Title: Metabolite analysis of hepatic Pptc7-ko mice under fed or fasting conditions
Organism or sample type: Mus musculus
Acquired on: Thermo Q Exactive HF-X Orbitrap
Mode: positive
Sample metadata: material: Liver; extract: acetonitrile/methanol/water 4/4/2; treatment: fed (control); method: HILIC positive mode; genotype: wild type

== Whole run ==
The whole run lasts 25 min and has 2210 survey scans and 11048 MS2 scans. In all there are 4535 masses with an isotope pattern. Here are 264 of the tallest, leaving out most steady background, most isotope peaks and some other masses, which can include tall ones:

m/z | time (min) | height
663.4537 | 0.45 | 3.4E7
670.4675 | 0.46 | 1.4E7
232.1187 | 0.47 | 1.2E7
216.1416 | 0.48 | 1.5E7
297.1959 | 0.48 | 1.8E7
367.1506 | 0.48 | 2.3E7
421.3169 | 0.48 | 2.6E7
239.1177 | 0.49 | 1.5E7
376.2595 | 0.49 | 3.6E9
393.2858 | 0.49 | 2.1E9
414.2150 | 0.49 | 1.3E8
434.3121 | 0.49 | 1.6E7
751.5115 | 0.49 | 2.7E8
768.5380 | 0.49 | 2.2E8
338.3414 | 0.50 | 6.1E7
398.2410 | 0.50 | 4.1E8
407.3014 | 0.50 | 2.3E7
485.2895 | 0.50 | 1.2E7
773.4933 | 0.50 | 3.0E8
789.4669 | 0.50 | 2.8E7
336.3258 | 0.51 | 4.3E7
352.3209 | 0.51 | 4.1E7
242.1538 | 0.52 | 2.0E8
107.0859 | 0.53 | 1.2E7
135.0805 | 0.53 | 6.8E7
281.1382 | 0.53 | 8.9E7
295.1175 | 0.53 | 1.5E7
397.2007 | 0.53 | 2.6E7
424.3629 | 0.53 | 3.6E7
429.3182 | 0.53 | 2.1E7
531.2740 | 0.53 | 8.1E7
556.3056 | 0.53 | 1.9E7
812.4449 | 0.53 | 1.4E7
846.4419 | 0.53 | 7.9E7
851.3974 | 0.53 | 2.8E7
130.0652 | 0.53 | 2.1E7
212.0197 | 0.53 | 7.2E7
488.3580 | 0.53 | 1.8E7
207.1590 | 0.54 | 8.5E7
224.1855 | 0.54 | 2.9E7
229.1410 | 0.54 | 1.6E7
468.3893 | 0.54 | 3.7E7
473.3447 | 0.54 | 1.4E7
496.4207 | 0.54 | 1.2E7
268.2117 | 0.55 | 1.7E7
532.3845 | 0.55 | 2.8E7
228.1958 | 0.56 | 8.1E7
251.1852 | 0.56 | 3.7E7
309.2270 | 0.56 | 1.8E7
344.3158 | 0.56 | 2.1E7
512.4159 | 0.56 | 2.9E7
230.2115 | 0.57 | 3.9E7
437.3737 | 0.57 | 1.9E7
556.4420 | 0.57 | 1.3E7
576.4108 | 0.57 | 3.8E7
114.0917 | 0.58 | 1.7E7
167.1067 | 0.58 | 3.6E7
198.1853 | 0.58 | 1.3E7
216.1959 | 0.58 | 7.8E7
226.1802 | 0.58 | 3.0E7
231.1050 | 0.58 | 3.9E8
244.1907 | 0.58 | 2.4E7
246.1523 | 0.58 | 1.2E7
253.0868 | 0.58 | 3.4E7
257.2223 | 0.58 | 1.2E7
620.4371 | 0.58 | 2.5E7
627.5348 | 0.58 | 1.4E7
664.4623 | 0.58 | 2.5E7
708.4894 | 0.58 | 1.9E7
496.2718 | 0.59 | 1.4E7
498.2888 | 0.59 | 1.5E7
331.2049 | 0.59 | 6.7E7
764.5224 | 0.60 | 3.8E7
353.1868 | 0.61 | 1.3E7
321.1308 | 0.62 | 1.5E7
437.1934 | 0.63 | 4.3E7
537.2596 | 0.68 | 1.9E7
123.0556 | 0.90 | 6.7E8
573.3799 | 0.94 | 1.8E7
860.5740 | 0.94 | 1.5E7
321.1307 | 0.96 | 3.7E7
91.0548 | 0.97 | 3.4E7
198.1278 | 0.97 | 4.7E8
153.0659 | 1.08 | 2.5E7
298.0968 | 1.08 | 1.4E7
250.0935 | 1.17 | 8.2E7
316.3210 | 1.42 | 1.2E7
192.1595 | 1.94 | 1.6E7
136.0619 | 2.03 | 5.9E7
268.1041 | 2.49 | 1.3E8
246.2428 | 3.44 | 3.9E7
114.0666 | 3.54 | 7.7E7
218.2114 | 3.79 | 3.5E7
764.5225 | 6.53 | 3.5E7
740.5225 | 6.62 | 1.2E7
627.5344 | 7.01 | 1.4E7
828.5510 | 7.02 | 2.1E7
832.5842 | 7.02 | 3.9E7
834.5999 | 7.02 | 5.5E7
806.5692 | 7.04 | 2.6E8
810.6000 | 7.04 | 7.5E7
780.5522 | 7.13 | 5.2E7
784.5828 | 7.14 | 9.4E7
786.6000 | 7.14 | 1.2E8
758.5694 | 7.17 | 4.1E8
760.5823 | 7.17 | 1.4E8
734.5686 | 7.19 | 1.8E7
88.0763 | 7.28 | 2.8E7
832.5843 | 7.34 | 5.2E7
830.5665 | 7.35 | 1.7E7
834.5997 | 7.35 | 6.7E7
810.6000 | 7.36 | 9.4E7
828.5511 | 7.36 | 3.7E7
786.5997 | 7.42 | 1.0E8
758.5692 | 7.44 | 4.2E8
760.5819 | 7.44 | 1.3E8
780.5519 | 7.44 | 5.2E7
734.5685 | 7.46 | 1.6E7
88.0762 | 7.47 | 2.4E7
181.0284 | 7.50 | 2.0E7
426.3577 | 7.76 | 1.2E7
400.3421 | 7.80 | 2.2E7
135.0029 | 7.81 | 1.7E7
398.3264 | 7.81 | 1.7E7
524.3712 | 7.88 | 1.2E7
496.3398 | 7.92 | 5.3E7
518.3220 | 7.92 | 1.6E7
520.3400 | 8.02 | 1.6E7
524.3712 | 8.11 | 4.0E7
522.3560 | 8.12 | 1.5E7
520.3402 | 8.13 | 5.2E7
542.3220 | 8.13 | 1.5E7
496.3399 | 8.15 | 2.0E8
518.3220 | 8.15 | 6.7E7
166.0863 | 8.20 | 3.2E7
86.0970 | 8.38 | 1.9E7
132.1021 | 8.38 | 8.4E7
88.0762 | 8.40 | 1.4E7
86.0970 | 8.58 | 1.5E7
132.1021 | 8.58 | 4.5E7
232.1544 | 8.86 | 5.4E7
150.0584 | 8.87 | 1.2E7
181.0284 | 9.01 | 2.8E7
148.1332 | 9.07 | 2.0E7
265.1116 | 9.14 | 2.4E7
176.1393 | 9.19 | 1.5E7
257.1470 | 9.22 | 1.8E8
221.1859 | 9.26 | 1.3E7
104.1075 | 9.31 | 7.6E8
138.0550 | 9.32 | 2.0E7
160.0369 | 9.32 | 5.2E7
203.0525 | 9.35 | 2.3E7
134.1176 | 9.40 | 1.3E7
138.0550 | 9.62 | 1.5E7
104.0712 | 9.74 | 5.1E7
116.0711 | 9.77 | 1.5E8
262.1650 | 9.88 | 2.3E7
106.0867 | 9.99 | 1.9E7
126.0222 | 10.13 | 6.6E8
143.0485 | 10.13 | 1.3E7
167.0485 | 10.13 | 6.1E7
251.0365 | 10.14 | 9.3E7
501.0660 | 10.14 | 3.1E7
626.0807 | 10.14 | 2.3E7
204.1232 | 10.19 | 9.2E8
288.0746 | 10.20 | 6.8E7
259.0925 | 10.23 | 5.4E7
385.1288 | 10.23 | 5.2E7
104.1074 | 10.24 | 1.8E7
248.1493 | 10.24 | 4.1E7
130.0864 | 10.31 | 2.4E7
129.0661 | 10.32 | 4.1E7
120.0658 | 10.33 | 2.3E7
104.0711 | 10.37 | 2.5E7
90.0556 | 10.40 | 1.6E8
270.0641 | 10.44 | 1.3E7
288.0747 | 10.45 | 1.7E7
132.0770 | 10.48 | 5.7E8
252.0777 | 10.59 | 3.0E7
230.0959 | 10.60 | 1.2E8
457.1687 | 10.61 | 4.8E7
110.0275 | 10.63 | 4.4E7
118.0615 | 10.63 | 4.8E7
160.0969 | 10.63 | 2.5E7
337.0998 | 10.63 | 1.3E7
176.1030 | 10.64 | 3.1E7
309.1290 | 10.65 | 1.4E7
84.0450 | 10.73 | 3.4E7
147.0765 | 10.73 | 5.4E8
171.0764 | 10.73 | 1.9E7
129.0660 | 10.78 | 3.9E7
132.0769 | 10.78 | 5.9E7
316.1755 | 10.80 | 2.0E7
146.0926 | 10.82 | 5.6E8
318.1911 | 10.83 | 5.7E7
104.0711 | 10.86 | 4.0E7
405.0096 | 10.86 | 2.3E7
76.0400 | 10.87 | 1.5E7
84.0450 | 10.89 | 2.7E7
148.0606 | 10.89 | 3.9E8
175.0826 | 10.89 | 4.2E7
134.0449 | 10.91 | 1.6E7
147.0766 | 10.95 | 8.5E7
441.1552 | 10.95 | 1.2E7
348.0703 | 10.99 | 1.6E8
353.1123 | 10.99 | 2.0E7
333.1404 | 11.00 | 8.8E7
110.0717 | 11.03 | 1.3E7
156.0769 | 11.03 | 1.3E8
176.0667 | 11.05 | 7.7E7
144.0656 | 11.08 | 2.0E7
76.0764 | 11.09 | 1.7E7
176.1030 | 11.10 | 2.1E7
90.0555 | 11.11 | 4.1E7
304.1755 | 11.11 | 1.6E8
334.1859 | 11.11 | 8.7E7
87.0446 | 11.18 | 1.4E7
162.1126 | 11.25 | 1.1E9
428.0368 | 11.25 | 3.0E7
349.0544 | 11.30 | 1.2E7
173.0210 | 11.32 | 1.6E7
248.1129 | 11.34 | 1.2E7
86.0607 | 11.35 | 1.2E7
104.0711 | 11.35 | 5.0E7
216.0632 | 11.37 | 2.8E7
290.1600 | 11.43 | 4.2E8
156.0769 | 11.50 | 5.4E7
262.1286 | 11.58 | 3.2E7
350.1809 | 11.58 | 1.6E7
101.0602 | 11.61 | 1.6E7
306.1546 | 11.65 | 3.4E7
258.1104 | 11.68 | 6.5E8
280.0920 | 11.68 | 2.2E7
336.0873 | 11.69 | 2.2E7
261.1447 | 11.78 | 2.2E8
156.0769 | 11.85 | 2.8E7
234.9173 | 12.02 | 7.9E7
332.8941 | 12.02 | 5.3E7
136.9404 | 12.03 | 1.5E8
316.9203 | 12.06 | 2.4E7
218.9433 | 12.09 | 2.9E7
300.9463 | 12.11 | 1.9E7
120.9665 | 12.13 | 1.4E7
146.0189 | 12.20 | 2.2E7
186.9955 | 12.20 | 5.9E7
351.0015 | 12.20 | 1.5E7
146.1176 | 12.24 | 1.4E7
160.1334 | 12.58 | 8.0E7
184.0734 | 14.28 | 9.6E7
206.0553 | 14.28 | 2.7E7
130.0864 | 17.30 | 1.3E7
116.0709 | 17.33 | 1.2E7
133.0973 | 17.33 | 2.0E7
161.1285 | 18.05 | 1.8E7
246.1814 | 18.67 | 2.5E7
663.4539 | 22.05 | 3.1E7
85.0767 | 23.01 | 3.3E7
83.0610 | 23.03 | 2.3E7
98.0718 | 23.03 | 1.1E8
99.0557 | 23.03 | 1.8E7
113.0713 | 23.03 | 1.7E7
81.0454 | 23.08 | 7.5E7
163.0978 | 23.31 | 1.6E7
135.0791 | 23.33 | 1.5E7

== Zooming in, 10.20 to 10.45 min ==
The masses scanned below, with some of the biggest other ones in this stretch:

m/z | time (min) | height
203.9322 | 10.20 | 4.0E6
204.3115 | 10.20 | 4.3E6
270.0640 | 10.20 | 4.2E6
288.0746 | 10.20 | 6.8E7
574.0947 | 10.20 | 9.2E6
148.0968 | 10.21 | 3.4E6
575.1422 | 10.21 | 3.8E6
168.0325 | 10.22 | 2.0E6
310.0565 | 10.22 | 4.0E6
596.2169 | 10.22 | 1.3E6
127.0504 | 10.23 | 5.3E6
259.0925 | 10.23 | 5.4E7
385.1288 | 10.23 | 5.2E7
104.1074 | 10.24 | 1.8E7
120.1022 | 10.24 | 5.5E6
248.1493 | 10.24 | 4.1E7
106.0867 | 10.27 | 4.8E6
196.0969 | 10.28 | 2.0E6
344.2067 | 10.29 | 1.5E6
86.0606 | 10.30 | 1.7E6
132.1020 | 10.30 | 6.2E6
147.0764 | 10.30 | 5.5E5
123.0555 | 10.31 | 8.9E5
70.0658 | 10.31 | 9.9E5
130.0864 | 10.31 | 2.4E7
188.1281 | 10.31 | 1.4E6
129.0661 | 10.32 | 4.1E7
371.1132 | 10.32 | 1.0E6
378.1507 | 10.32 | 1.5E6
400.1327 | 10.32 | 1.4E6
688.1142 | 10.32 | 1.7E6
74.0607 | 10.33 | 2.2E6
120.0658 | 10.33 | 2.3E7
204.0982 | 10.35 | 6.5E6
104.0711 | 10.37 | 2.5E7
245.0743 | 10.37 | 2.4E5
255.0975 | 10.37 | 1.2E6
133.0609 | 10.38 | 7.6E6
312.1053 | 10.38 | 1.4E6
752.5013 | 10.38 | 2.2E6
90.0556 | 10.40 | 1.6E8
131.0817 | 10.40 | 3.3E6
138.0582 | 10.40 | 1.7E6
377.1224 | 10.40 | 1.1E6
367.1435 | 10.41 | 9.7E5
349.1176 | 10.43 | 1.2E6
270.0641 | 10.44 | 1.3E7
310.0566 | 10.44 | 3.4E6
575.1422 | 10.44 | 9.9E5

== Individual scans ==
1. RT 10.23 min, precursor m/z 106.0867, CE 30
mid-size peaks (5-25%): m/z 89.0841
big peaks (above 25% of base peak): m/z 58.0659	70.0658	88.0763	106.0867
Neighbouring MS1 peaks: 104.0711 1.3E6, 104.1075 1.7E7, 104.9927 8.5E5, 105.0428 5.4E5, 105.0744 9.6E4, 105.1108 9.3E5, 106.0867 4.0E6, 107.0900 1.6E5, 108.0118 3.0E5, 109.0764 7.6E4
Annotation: Ion C4H12NO2+, likely [M+H]+ of C4H11NO2; structure open.
Annotated peaks:
  106.0867 C4H12NO2+ (precursor)
  88.0763 C4H10NO+
  70.0658 C4H8N+
  58.0659 C3H8N+
Structure candidates for C4H11NO2 [M+H]+, most likely first:
  Diethanolamine, OCCNCCO (39%)
  other (61%)

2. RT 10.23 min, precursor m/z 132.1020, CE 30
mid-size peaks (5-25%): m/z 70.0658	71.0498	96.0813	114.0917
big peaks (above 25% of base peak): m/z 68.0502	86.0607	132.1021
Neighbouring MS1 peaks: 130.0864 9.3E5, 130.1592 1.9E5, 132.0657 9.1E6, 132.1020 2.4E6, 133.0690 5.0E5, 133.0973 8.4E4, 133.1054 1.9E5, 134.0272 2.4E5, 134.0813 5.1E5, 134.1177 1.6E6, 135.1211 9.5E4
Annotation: Ion C6H14NO2+, likely [M+H]+ of C6H13NO2; structure open.
Annotated peaks:
  132.1021 C6H14NO2+ (precursor)
  114.0917 C6H12NO+
  96.0813 C6H10N+
  86.0607 C4H8NO+
  71.0498 C4H7O+
  70.0658 C4H8N+
  68.0502 C4H6N+
Structure candidates for C6H13NO2 [M+H]+, most likely first:
  4-(2-hydroxyethylamino)but-2-en-1-ol, OCC=CCNCCO (11%)
  Leucine, CC(C)CC(N)C(=O)O (4%)
  Aminocaproic acid, NCCCCCC(=O)O (3%)
  other (82%)

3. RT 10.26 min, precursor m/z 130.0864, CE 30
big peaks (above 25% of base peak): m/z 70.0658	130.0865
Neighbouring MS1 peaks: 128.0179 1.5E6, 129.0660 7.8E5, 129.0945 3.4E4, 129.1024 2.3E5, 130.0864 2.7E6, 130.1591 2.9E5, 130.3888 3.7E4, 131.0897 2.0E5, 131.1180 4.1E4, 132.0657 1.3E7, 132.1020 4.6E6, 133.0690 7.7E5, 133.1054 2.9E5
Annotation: Ion formula C6H12NO2+; adduct and structure open.
Annotated peaks:
  130.0865 C6H12NO2+ (precursor)
  70.0658 C4H8N+
Structure candidates for C6H11NO2 [M+H]+, most likely first:
  O=C(O)CC1CCCN1 (11%)
  other (89%)

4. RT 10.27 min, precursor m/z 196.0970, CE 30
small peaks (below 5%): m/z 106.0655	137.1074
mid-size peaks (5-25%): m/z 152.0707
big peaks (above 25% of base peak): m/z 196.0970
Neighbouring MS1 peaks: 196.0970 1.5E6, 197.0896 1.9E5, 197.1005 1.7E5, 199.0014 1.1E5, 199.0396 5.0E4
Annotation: Ion formula C10H14NO3+; adduct and structure open.
Annotated peaks:
  196.0970 C10H14NO3+ (precursor)
  152.0707 C8H10NO2+
  106.0655 C7H8N+

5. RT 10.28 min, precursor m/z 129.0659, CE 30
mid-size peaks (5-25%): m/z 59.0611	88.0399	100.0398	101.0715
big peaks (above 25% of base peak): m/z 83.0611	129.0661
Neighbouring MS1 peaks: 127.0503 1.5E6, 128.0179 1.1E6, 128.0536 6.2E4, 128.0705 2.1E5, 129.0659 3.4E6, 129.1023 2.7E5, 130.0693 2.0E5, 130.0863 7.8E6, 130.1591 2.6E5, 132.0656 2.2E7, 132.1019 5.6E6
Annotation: Ion C5H9N2O2+, likely [M+H]+ of C5H8N2O2; structure open. Class: Carboxylic acids and derivatives.
Annotated peaks:
  129.0661 C5H9N2O2+ (precursor)
  101.0715 C4H9N2O+
  100.0398 C4H6NO2+
  88.0399 C3H6NO2+
  83.0611 C4H7N2+
  59.0611 C2H7N2+
Structure candidates for C5H8N2O2 [M+H]+, most likely first:
  1,2,5,6-tetrahydropyrimidine-6-carboxylic acid, O=C(O)C1CC=NCN1 (10%)
  1,2,3,6-tetrahydropyrazine-2-carboxylic acid, O=C(O)C1CN=CCN1 (8%)
  other (82%)

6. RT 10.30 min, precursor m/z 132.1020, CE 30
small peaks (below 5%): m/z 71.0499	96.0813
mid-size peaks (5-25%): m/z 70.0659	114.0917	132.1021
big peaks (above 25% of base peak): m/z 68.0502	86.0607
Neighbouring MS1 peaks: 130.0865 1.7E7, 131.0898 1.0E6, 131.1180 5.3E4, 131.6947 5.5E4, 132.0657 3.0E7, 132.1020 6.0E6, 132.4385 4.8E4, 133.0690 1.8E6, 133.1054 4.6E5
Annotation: Ion C6H14NO2+, likely [M+H]+ of C6H13NO2; structure open.
Annotated peaks:
  132.1021 C6H14NO2+ (precursor)
  114.0917 C6H12NO+
  96.0813 C6H10N+
  86.0607 C4H8NO+
  71.0499 C4H7O+
  70.0659 C4H8N+
  68.0502 C4H6N+
Structure candidates for C6H13NO2 [M+H]+, most likely first:
  2-(2-hydroxyethyl)pyrrolidin-3-ol, OCCC1NCCC1O (24%)
  4-(2-hydroxyethylamino)but-2-en-1-ol, OCC=CCNCCO (5%)
  Aminocaproic acid, NCCCCCC(=O)O (5%)
  5-(2-hydroxyethyl)pyrrolidin-3-ol, OCCC1CC(O)CN1 (4%)
  other (62%)

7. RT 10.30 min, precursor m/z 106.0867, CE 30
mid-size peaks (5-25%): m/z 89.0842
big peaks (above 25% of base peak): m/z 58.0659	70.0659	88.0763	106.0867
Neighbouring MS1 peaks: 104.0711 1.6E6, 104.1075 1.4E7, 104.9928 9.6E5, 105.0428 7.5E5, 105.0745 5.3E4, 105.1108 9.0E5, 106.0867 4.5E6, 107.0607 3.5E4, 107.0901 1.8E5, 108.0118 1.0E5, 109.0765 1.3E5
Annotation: Ion C4H12NO2+, likely [M+H]+ of C4H11NO2; structure open.
Annotated peaks:
  106.0867 C4H12NO2+ (precursor)
  88.0763 C4H10NO+
  70.0659 C4H8N+
  58.0659 C3H8N+
Structure candidates for C4H11NO2 [M+H]+, most likely first:
  Diethanolamine, OCCNCCO (39%)
  other (61%)

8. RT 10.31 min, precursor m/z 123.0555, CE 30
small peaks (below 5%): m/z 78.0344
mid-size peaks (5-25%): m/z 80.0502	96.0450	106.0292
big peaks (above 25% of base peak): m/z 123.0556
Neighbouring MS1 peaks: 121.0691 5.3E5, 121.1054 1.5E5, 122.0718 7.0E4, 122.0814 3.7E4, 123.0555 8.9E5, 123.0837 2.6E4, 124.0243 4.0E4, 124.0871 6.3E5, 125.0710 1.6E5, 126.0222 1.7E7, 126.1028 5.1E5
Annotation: [M+H]+ of C6H6N2O; probably Nicotinamide, NC(=O)c1cccnc1 or a near isomer. Class: Pyridines and derivatives.
Annotated peaks:
  123.0556 C6H7N2O+ (precursor)
  106.0292 C6H4NO+
  96.0450 C5H6NO+
  80.0502 C5H6N+
  78.0344 C5H4N+
Structure candidates for C6H6N2O [M+H]+, most likely first:
  Nicotinamide, NC(=O)c1cccnc1 (44%)
  other (56%)

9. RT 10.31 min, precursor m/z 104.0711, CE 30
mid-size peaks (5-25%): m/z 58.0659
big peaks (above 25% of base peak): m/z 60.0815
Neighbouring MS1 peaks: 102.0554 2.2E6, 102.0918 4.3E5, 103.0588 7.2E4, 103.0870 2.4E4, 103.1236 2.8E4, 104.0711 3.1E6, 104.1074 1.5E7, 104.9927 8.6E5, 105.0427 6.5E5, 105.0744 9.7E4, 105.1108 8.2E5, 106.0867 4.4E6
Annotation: Ion C4H10NO2+, likely [M+H]+ of C4H9NO2; structure open. The spectrum may be mixed.
Annotated peaks:
  60.0815 C3H10N+
  58.0659 C3H8N+

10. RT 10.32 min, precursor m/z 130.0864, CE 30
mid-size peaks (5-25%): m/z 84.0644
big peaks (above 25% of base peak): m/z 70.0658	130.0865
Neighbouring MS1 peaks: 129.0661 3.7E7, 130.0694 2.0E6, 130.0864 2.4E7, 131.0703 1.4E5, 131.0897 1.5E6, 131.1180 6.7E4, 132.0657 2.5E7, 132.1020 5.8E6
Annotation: Ion formula C6H12NO2+; adduct and structure open.
Annotated peaks:
  130.0865 C6H12NO2+ (precursor)
  70.0658 C4H8N+
Structure candidates for C6H11NO2 [M+H]+, most likely first:
  O=C(O)CC1CCCN1 (22%)
  Methyl D-prolinate, COC(=O)C1CCCN1 (7%)
  other (71%)

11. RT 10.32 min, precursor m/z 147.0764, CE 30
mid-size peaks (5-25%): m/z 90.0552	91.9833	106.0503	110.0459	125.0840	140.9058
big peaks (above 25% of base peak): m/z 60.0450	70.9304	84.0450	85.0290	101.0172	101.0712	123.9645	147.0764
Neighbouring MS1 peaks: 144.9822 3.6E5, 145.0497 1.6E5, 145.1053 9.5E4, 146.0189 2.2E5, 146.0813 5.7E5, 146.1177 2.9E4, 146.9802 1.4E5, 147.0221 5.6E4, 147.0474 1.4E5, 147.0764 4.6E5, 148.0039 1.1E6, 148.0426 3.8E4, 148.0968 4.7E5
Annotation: Ion formula C5H11N2O3+; adduct and structure open.
Annotated peaks:
  147.0764 C5H11N2O3+ (precursor)
  106.0503 C3H8NO3+
  101.0712 C4H9N2O+
  90.0552 C3H8NO2+
  85.0290 C4H5O2+
  84.0450 C4H6NO+
  60.0450 C2H6NO+

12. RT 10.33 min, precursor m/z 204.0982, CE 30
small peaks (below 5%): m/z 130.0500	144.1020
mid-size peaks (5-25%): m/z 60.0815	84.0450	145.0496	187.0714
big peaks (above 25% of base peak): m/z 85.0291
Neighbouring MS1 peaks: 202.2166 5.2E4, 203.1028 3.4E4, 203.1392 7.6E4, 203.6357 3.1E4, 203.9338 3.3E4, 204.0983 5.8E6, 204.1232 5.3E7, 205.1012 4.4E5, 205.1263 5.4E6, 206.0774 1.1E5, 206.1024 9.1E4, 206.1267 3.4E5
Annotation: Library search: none. Ranked ion formulas (unconfirmed): C7H14N3O4+ 0.90. The first would be C7H13N3O4 as [M+H]+. If C7H14N3O4+: assigned ions: 187.0714 C7H11N2O4+, 145.0496 C6H9O4+, 130.0500 C5H8NO3+, 85.0291 C4H5O2+, 84.0450 C4H6NO+, 60.0815 C3H10N+. The spectrum may be mixed.

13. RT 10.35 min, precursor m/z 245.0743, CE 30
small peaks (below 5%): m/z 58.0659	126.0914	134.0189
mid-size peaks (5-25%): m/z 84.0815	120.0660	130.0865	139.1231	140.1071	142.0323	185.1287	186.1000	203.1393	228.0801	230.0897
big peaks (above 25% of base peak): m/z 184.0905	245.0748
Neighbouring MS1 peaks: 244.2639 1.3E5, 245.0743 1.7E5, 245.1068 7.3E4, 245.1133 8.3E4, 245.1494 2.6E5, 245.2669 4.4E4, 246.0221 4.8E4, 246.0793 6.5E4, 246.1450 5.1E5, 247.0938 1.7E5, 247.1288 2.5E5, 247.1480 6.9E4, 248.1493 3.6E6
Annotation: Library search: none. Formula: undetermined. Small ions: 120.0660 C4H10NO3+. The spectrum may be mixed.

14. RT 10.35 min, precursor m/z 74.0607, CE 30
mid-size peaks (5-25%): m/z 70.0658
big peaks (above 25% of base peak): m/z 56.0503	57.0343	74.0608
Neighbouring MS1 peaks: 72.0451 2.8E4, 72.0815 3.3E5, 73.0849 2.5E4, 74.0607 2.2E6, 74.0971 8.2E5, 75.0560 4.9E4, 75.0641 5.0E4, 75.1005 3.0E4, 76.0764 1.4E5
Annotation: Best ion formula, uncertain: C3H8NO+.
Annotated peaks:
  74.0608 C3H8NO+ (precursor)
  57.0343 C3H5O+
  56.0503 C3H6N+
Structure candidates for C3H7NO [M+H]+, most likely first:
  2-aminoprop-2-en-1-ol, C=C(N)CO (9%)
  N-Methylacetamide, CNC(C)=O (8%)
  Propanamide, CCC(N)=O (7%)
  Aminoacetone, CC(=O)CN (6%)
  3-aminoprop-2-en-1-ol, NC=CCO (6%)
  other (64%)

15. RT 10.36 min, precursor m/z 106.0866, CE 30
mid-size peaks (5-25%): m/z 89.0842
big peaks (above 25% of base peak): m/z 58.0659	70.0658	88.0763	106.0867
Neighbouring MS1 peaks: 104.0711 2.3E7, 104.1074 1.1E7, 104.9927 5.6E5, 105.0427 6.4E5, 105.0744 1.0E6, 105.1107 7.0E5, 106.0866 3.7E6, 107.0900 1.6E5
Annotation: Ion C4H12NO2+, likely [M+H]+ of C4H11NO2; structure open.
Annotated peaks:
  106.0867 C4H12NO2+ (precursor)
  88.0763 C4H10NO+
  70.0658 C4H8N+
  58.0659 C3H8N+
Structure candidates for C4H11NO2 [M+H]+, most likely first:
  Diethanolamine, OCCNCCO (20%)
  other (80%)

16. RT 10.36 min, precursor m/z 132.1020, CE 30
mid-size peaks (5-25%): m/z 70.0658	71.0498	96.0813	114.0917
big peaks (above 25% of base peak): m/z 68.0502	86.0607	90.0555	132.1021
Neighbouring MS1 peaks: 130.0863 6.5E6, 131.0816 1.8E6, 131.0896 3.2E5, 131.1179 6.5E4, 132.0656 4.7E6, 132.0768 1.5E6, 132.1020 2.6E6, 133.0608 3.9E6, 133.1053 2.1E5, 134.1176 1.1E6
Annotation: Ion C6H14NO2+, likely [M+H]+ of C6H13NO2; structure open. Class: Carboxylic acids and derivatives.
Annotated peaks:
  132.1021 C6H14NO2+ (precursor)
  114.0917 C6H12NO+
  96.0813 C6H10N+
  90.0555 C3H8NO2+
  86.0607 C4H8NO+
  71.0498 C4H7O+
  70.0658 C4H8N+
  68.0502 C4H6N+
Structure candidates for C6H13NO2 [M+H]+, most likely first:
  2-(propan-2-ylamino)propanoic acid, CC(C)NC(C)C(=O)O (6%)
  Leucine, CC(C)CC(N)C(=O)O (5%)
  Isoleucine, CCC(C)C(N)C(=O)O (4%)
  other (85%)

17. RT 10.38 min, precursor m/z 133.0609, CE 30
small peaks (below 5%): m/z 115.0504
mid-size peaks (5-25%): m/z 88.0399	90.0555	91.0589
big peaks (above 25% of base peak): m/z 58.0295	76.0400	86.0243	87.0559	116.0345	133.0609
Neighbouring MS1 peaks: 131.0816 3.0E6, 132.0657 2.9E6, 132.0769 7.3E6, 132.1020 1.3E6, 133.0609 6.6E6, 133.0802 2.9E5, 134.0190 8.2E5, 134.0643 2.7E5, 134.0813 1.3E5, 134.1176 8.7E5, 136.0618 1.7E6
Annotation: Ion C4H9N2O3+, likely [M+H]+ of C4H8N2O3; structure open. Class: Carboxylic acids and derivatives.
Annotated peaks:
  133.0609 C4H9N2O3+ (precursor)
  116.0345 C4H6NO3+
  115.0504 C4H7N2O2+
  90.0555 C3H8NO2+
  88.0399 C3H6NO2+
  87.0559 C3H7N2O+
  86.0243 C3H4NO2+
  76.0400 C2H6NO2+
  58.0295 C2H4NO+

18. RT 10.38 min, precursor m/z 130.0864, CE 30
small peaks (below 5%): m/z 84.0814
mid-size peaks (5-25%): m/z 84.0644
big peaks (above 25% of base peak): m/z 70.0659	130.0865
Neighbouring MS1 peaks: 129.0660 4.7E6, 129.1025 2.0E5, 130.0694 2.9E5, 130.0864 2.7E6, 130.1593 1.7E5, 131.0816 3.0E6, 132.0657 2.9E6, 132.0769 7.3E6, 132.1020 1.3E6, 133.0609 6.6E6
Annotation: Ion formula C6H12NO2+; adduct and structure open.
Annotated peaks:
  130.0865 C6H12NO2+ (precursor)
  84.0814 C5H10N+
  70.0659 C4H8N+
Structure candidates for C6H11NO2 [M+H]+, most likely first:
  O=C(O)CC1CCCN1 (11%)
  other (89%)

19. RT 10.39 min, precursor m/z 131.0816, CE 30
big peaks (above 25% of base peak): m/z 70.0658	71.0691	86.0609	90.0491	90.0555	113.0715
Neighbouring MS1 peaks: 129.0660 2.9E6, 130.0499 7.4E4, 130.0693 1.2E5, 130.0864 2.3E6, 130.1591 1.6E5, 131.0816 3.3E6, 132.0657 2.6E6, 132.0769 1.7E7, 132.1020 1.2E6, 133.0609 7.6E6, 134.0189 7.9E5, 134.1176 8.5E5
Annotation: Ion formula C5H11N2O2+; adduct and structure open.
Annotated peaks:
  113.0715 C5H9N2O+
  90.0555 C3H8NO2+
  86.0609 C4H8NO+
  70.0658 C4H8N+

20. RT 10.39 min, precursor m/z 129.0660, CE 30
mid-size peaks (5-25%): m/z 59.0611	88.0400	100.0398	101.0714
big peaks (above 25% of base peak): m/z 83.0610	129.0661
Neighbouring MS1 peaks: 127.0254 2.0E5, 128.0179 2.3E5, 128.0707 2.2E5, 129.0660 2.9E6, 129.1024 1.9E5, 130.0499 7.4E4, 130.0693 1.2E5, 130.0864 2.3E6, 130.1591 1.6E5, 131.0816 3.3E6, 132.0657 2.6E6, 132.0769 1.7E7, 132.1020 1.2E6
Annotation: Ion C5H9N2O2+, likely [M+H]+ of C5H8N2O2; structure open. Class: Carboxylic acids and derivatives.
Annotated peaks:
  129.0661 C5H9N2O2+ (precursor)
  101.0714 C4H9N2O+
  100.0398 C4H6NO2+
  88.0400 C3H6NO2+
  83.0610 C4H7N2+
  59.0611 C2H7N2+
Structure candidates for C5H8N2O2 [M+H]+, most likely first:
  1,2,5,6-tetrahydropyrimidine-6-carboxylic acid, O=C(O)C1CC=NCN1 (10%)
  1,2,3,6-tetrahydropyrazine-2-carboxylic acid, O=C(O)C1CN=CCN1 (8%)
  other (82%)

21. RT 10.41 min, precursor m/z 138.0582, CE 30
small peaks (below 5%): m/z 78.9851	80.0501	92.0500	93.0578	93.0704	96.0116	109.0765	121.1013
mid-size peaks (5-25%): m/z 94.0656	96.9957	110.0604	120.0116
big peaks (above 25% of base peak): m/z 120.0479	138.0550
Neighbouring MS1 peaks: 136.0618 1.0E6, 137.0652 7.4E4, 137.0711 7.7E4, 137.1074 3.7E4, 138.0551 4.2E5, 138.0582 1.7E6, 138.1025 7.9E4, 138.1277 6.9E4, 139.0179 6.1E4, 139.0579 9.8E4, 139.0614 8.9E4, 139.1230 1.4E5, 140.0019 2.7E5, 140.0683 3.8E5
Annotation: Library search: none. Ranked ion formulas (unconfirmed): C4H12NO2S+ 0.22. Mass differences fit H2O to 120.0479, C3H6 to 96.0116.

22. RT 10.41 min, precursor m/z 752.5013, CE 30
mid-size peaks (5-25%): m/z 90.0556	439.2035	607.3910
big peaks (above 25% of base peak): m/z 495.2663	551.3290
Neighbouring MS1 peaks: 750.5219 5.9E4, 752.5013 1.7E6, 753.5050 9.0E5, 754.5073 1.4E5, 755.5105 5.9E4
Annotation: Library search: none. Ranked ion formulas (unconfirmed): C45H71NO6P+ 0.67. If C45H71NO6P+: fragments: 607.3910 C38H56O4P+, 551.3290 C34H48O4P+, 495.2663 C30H40O4P+, 439.2035 C26H32O4P+, 90.0556 C3H8NO2+.

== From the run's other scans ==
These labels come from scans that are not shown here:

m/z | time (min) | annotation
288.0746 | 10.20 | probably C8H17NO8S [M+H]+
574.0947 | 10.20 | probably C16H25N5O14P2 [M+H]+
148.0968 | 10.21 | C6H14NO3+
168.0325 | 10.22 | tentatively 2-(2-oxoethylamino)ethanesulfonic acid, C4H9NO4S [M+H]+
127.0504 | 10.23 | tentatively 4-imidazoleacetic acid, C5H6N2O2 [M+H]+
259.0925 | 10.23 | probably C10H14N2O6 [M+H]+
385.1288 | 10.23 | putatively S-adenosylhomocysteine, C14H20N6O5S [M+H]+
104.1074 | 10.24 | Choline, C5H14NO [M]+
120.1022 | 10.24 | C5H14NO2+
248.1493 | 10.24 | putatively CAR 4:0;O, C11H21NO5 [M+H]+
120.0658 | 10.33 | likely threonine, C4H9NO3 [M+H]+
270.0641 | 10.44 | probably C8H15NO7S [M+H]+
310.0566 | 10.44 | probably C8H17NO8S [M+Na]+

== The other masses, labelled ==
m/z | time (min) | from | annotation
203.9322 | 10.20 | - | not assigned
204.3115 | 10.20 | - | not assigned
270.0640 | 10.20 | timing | probably [M+H-H2O]+ of the molecule that gives 288.0746 (C8H17NO8S)
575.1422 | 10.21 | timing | probably [2M+H]+ of the molecule that gives 288.0746 (C8H17NO8S)
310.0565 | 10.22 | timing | probably [M+Na]+ of the molecule that gives 288.0746 (C8H17NO8S)
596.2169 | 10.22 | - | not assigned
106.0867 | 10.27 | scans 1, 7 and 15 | probably C4H11NO2 [M+H]+
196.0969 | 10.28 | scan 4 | C10H14NO3+
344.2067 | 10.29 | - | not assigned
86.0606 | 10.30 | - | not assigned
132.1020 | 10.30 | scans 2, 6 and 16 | probably C6H13NO2 [M+H]+
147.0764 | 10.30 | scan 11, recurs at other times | C5H11N2O3+ (perhaps background, or a peak's tail)
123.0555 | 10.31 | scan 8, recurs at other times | likely Nicotinamide or an isomer, C6H6N2O [M+H]+ (perhaps background, or a peak's tail)
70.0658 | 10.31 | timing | probably [M+H-2H2O]+ of the molecule that gives 106.0867 (C4H11NO2)
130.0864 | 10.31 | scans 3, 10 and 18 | C6H12NO2+
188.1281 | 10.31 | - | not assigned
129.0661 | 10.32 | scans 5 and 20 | probably C5H8N2O2 [M+H]+
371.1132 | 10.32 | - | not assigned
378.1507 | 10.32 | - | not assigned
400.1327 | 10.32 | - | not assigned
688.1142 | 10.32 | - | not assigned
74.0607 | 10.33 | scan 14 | tentatively C3H8NO+
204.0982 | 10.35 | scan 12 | not assigned
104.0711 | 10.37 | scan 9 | probably C4H9NO2 [M+H]+ (the spectrum may be mixed)
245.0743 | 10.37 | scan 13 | not assigned
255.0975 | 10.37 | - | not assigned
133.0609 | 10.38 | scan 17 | probably C4H8N2O3 [M+H]+
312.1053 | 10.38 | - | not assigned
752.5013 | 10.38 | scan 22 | not assigned
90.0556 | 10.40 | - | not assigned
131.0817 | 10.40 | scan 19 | C5H11N2O2+
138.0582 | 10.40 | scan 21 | not assigned
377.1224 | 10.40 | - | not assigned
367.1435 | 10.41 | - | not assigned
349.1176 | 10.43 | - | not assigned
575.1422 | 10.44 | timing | probably [2M+H]+ of the molecule that gives 310.0566 (C8H17NO8S)

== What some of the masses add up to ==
- At 10.20 min, 4 masses probably come from one molecule, C8H17NO8S: 288.0746 [M+H]+, 310.0565 [M+Na]+, 270.0640 [M+H-H2O]+ and 575.1422 [2M+H]+.
- At 10.27 min, 2 masses probably come from one molecule, C4H11NO2: 106.0867 [M+H]+ and 70.0658 [M+H-2H2O]+.
- At 10.44 min, 2 masses probably come from one molecule, C8H17NO8S: 310.0566 [M+Na]+ and 575.1422 [2M+H]+.